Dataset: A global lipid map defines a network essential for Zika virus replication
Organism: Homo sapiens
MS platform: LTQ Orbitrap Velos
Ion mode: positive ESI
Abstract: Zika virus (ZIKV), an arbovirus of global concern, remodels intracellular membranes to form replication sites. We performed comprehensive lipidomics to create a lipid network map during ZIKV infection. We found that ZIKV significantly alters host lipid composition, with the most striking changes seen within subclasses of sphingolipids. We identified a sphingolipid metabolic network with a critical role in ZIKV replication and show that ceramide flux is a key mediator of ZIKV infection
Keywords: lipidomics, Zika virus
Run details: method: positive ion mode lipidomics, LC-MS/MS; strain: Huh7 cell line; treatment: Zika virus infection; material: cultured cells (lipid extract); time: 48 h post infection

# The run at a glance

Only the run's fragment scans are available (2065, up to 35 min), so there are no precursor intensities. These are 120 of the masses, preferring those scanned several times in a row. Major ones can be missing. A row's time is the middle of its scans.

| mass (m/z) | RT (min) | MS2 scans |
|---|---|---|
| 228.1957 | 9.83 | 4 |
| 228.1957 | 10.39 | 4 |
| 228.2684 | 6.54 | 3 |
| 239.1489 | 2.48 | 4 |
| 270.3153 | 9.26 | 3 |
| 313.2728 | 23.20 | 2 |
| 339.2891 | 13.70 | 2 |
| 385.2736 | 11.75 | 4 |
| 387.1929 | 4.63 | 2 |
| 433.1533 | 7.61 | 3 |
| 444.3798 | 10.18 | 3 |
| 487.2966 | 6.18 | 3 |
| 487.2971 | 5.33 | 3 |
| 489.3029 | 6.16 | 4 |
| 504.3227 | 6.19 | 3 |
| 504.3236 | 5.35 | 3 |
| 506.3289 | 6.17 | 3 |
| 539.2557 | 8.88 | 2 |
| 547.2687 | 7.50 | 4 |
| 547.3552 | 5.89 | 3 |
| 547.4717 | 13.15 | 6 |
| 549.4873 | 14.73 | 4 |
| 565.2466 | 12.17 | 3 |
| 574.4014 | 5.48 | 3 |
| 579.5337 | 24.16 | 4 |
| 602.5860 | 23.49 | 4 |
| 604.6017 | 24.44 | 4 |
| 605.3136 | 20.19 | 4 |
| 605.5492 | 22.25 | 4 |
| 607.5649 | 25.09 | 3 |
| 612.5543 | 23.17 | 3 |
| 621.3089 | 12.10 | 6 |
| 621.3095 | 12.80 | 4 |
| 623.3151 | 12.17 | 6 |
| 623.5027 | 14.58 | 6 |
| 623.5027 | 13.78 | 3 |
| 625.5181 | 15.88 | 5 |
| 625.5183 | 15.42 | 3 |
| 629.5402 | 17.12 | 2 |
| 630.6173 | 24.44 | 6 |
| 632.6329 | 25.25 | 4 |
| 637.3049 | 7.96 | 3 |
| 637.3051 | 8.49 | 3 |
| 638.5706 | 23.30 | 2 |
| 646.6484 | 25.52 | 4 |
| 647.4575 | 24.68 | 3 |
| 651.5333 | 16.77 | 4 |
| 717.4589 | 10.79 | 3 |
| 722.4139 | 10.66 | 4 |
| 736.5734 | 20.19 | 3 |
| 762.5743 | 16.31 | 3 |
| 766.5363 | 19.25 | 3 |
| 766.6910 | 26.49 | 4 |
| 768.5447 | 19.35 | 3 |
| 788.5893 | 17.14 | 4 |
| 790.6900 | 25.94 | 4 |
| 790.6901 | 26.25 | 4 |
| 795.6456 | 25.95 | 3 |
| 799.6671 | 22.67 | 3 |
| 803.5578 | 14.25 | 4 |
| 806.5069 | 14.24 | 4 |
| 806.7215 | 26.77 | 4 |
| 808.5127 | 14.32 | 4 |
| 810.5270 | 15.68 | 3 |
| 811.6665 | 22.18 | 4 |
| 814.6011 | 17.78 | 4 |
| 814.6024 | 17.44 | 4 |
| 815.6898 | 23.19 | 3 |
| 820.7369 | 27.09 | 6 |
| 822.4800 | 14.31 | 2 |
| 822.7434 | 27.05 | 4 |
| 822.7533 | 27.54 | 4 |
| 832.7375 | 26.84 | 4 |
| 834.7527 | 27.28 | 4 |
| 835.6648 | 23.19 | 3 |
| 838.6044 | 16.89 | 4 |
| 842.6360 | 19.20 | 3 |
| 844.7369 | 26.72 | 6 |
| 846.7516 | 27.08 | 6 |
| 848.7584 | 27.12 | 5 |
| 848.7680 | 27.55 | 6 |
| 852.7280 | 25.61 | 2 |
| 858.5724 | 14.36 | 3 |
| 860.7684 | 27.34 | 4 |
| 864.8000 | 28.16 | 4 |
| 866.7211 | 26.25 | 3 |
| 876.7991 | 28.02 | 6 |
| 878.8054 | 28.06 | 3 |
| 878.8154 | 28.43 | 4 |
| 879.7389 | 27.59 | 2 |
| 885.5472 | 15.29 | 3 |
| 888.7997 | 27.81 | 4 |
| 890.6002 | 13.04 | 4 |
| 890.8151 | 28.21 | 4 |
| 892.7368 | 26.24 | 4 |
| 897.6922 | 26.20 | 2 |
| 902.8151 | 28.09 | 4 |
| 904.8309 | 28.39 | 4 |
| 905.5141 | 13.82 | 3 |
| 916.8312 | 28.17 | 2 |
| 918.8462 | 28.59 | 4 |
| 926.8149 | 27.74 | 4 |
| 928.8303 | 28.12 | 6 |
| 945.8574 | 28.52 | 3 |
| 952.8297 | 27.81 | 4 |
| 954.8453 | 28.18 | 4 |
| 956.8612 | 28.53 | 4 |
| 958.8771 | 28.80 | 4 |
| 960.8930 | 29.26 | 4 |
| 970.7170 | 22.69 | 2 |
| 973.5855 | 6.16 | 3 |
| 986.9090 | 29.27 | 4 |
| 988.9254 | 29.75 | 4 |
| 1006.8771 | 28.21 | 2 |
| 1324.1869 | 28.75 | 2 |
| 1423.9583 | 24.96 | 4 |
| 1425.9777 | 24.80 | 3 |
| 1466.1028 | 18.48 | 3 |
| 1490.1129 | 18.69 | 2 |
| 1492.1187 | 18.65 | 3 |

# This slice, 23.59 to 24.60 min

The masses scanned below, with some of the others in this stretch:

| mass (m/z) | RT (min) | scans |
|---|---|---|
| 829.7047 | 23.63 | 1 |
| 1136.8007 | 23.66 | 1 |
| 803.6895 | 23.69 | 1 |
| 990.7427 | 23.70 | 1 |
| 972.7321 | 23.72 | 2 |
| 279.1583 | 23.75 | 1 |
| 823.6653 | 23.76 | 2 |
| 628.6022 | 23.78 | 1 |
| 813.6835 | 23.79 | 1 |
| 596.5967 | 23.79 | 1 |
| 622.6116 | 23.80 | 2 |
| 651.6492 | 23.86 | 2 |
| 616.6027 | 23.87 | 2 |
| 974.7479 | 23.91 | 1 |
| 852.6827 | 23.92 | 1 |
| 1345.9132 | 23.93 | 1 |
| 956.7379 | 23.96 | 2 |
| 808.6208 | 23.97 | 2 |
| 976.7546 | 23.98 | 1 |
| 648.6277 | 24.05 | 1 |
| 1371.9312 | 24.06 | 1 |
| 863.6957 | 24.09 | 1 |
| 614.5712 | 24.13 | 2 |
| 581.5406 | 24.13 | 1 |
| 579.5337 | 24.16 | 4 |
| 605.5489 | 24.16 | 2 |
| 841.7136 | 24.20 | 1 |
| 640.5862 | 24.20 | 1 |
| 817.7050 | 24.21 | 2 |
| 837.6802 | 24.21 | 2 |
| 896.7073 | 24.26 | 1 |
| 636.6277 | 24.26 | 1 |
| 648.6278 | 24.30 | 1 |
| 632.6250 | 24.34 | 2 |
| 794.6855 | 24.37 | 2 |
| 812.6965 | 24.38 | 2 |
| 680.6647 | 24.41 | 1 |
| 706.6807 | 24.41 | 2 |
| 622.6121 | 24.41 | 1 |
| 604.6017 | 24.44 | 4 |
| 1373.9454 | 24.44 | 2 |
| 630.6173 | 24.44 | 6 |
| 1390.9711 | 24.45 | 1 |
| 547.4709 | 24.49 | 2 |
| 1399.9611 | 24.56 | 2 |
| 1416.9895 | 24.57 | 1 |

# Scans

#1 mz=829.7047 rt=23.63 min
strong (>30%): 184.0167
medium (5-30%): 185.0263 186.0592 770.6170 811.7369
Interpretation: Tentatively the lipid SM 43:2;O2 (C48H95N2O6P, [M+H]+). The selected precursor is its M+2 isotope peak.

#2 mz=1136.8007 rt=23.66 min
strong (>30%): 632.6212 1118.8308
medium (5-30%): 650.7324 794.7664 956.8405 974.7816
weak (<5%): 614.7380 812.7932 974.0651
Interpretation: Ion formula probably C60H114NO18+. A better scan would help confirm this.

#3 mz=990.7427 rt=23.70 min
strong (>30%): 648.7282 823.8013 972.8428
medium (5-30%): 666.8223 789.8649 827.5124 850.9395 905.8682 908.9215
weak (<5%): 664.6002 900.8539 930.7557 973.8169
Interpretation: Ion formula probably C54H104NO14+. Another ion of the same compound would help confirm this. Some main peaks are unassigned, so the spectrum may be mixed.

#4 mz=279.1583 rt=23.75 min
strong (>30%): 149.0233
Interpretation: C16H23O4+; most likely C16H22O4 as [M+H]+. No structure assigned.
Possible structures for C16H22O4 [M+H]+ (probability):
- Diisobutyl phthalate, CC(C)COC(=O)c1ccccc1C(=O)OCC(C)C: 0.29
- Dibutyl phthalate, CCCCOC(=O)c1ccccc1C(=O)OCCCC: 0.08
- Octyl hydrogen phthalate, CCCCCCCCOC(=O)c1ccccc1C(=O)O: 0.07
- none of these: 0.56

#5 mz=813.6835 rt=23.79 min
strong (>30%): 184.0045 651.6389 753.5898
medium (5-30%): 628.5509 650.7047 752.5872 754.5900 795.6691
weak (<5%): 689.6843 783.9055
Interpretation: Ion formula probably C47H94N2O6P+. A better scan would help confirm this.

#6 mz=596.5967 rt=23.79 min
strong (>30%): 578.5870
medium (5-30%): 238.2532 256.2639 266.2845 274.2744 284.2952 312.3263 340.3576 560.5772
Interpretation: Fragment formulas: 578.5870 C38H76NO2+, 256.2639 C16H34NO+. Probably Cer 38:0;O2, C38H77NO3, as [M+H]+.

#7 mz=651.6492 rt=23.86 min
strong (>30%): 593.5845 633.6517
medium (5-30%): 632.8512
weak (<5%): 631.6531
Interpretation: Reads as inorganic or metal-containing ion.

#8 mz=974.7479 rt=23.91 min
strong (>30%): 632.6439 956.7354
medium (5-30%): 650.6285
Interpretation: Probably Hex2Cer 42:1;O2, C54H103NO13, as [M+H]+. A better scan would help confirm this.

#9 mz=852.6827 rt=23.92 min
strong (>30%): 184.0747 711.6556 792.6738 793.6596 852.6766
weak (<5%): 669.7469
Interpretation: Ion formula probably C50H95NO7P+. A better scan would help confirm this.

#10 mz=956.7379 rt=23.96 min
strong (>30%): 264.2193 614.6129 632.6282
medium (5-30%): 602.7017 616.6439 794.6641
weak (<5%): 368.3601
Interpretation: Ion formula probably C54H102NO12+.

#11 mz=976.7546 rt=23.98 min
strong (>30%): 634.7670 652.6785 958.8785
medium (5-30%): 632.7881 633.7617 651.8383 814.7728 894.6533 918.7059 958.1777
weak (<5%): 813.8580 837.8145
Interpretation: Ion formula probably C54H104NO13+. The selected precursor is its M+2 isotope peak.

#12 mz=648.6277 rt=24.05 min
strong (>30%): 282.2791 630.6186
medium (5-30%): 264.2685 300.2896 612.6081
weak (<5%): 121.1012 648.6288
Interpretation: Fragments: 630.6186 C42H80NO2+, 612.6081 C42H78NO+, 300.2896 C18H38NO2+, 282.2791 C18H36NO+, 264.2685 C18H34N+, 121.1012 C9H13+. Tentatively the lipid Cer 42:2;O2 (C42H81NO3, [M+H]+).

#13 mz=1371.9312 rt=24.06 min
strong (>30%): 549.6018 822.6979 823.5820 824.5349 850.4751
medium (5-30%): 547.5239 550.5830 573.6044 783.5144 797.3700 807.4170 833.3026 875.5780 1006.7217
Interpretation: Ion formula probably C75H137O17P2+. Another ion of the same compound would help confirm this. Some main peaks are unassigned, so the spectrum may be mixed.

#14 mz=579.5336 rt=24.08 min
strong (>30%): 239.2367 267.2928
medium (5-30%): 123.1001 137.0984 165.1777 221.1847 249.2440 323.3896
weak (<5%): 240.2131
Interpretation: Ion formula probably C37H71O4+.

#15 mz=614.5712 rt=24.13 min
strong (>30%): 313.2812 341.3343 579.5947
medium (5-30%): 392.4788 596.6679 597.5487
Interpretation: Ion formula C37H76NO5+; adduct and structure open. A better scan would help confirm this. Some main peaks are unassigned, so the spectrum may be mixed.

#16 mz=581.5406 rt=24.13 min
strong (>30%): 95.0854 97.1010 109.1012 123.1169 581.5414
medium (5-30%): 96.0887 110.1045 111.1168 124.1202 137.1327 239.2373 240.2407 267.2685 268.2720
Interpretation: Ion formula probably C37H71O4+.

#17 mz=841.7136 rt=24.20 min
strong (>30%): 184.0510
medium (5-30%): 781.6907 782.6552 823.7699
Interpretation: Probably SM 44:2;O2, C49H97N2O6P, as [M+H]+. A better scan would help confirm this.

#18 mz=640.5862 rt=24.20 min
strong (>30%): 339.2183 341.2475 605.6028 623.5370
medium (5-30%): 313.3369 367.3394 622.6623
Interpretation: Ion formula probably C39H78NO5+. Some main peaks are unassigned, so the spectrum may be mixed.

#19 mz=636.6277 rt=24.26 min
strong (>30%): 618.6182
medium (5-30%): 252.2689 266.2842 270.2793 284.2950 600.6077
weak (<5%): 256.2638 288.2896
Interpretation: Assigned ions: 618.6182 C41H80NO2+, 600.6077 C41H78NO+, 284.2950 C18H38NO+, 270.2793 C17H36NO+, 266.2842 C18H36N+, 252.2689 C17H34N+. Tentatively the lipid Cer 41:1;O2 (C41H81NO3, [M+H]+).

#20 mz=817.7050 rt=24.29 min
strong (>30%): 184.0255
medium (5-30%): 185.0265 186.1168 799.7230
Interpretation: Ion formula probably C47H96N2O6P+. The selected precursor is its M+2 isotope peak.

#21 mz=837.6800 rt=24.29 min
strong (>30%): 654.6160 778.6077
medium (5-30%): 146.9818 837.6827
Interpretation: Assigned ions: 778.6077 C44H86NNaO6P+, 146.9818 C2H5NaO4P+. Probably SM 42:1;O2, C47H95N2O6P, as [M+Na]+.

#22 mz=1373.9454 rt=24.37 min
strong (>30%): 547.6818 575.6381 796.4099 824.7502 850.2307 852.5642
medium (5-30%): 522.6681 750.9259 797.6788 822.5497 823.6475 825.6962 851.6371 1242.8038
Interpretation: Ion formula probably C75H139O17P2+. Another ion of the same compound would help confirm this. Some main peaks are unassigned, so the spectrum may be mixed.

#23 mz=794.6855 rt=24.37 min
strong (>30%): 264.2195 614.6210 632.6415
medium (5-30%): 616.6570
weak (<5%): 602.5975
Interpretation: Probably HexCer 42:1;O2, C48H93NO8, as [M+H-H2O]+.

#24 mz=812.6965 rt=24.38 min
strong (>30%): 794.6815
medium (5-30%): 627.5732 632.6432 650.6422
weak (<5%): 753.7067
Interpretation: Ion formula C48H94NO8+; adduct and structure open. A better scan would help confirm this.

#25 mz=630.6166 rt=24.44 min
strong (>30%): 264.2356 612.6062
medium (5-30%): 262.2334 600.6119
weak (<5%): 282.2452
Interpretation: C42H80NO2+; most likely C42H81NO3 as [M+H-H2O]+. No structure assigned. A better scan would help confirm this.

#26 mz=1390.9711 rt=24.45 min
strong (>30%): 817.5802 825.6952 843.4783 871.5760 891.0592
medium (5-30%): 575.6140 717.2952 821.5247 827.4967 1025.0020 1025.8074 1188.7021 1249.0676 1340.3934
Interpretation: Ion formula probably C75H142NO17P2+. Another ion of the same compound would help confirm this.

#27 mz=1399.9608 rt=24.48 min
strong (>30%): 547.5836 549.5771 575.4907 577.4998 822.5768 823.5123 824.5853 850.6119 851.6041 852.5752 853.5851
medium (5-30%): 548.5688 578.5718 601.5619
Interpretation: Ion formula probably C77H141O17P2+. Another ion of the same compound would help confirm this. Some main peaks are unassigned, so the spectrum may be mixed.

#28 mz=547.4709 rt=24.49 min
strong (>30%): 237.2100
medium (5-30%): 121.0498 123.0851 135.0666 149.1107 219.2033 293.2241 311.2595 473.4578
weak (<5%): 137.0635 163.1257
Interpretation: Ion formula probably C35H63O4+. A better scan would help confirm this.

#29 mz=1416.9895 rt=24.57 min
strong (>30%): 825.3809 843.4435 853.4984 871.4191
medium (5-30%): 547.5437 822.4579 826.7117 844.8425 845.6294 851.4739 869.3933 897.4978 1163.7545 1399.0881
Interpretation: Ion formula probably C77H144NO17P2+. A better scan would help confirm this. Some main peaks are unassigned, so the spectrum may be mixed.

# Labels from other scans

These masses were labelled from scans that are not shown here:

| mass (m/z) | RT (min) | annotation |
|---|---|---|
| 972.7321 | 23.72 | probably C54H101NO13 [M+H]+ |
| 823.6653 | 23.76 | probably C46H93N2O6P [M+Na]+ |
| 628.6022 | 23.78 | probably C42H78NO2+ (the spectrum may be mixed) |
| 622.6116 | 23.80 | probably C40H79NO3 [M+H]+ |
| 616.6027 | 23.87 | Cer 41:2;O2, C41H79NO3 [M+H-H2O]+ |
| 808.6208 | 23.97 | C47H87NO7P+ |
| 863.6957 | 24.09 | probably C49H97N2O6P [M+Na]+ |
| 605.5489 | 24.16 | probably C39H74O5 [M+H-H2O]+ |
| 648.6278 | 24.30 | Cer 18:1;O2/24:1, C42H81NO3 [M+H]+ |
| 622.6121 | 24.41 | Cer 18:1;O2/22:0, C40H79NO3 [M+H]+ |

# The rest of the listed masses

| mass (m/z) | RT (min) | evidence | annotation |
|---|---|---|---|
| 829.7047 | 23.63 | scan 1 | perhaps an isotope peak of C48H96N2O6P+ |
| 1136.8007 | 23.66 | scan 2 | tentatively C60H114NO18+ |
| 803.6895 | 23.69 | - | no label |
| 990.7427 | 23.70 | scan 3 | tentatively C54H104NO14+ (the spectrum may be mixed) |
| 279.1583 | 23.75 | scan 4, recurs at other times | probably C16H22O4 [M+H]+ (perhaps background, or a peak's tail) |
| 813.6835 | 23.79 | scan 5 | tentatively C47H94N2O6P+ |
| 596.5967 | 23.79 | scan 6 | likely Cer 38:0;O2, C38H77NO3 [M+H]+ |
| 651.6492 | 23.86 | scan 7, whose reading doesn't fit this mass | no label |
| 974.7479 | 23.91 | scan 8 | likely Hex2Cer 42:1;O2, C54H103NO13 [M+H]+ |
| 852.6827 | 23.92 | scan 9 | tentatively C50H95NO7P+ |
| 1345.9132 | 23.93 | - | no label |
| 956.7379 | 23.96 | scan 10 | tentatively C54H102NO12+ |
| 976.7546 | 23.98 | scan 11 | perhaps an isotope peak of C54H104NO13+ |
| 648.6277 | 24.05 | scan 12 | tentatively Cer 42:2;O2, C42H81NO3 [M+H]+ |
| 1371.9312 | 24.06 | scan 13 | tentatively C75H137O17P2+ (the spectrum may be mixed) |
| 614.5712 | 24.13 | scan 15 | probably C37H76NO5+ (the spectrum may be mixed) |
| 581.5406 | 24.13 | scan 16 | perhaps an isotope peak of C37H71O4+ |
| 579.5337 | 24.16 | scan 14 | tentatively C37H71O4+ |
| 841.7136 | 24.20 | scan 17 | likely SM 44:2;O2, C49H97N2O6P [M+H]+ |
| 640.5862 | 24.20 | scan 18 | tentatively C39H78NO5+ (the spectrum may be mixed) |
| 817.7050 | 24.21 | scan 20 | perhaps an isotope peak of C47H96N2O6P+ |
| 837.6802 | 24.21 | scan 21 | likely SM 42:1;O2, C47H95N2O6P [M+Na]+ |
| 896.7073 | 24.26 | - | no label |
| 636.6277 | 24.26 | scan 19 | tentatively Cer 41:1;O2, C41H81NO3 [M+H]+ |
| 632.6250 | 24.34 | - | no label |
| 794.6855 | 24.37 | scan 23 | likely HexCer 42:1;O2, C48H93NO8 [M+H-H2O]+ |
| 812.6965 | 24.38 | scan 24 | probably C48H94NO8+ |
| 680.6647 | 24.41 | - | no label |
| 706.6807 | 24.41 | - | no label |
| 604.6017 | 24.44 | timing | probably [M+H-H2O]+ of the molecule that gives 622.6121 (Cer 18:1;O2/22:0) |
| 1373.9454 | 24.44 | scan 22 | tentatively C75H139O17P2+ (the spectrum may be mixed) |
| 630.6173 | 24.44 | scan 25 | probably C42H81NO3 [M+H-H2O]+ |
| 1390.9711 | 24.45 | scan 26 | tentatively C75H142NO17P2+ |
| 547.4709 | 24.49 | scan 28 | tentatively C35H63O4+ |
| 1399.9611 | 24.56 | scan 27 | tentatively C77H141O17P2+ (the spectrum may be mixed) |
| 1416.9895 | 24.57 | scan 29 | tentatively C77H144NO17P2+ (the spectrum may be mixed) |

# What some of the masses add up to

- At 24.41 min, 2 masses probably come from one molecule, Cer 18:1;O2/22:0 (C40H79NO3): 622.6121 [M+H]+ and 604.6017 [M+H-H2O]+.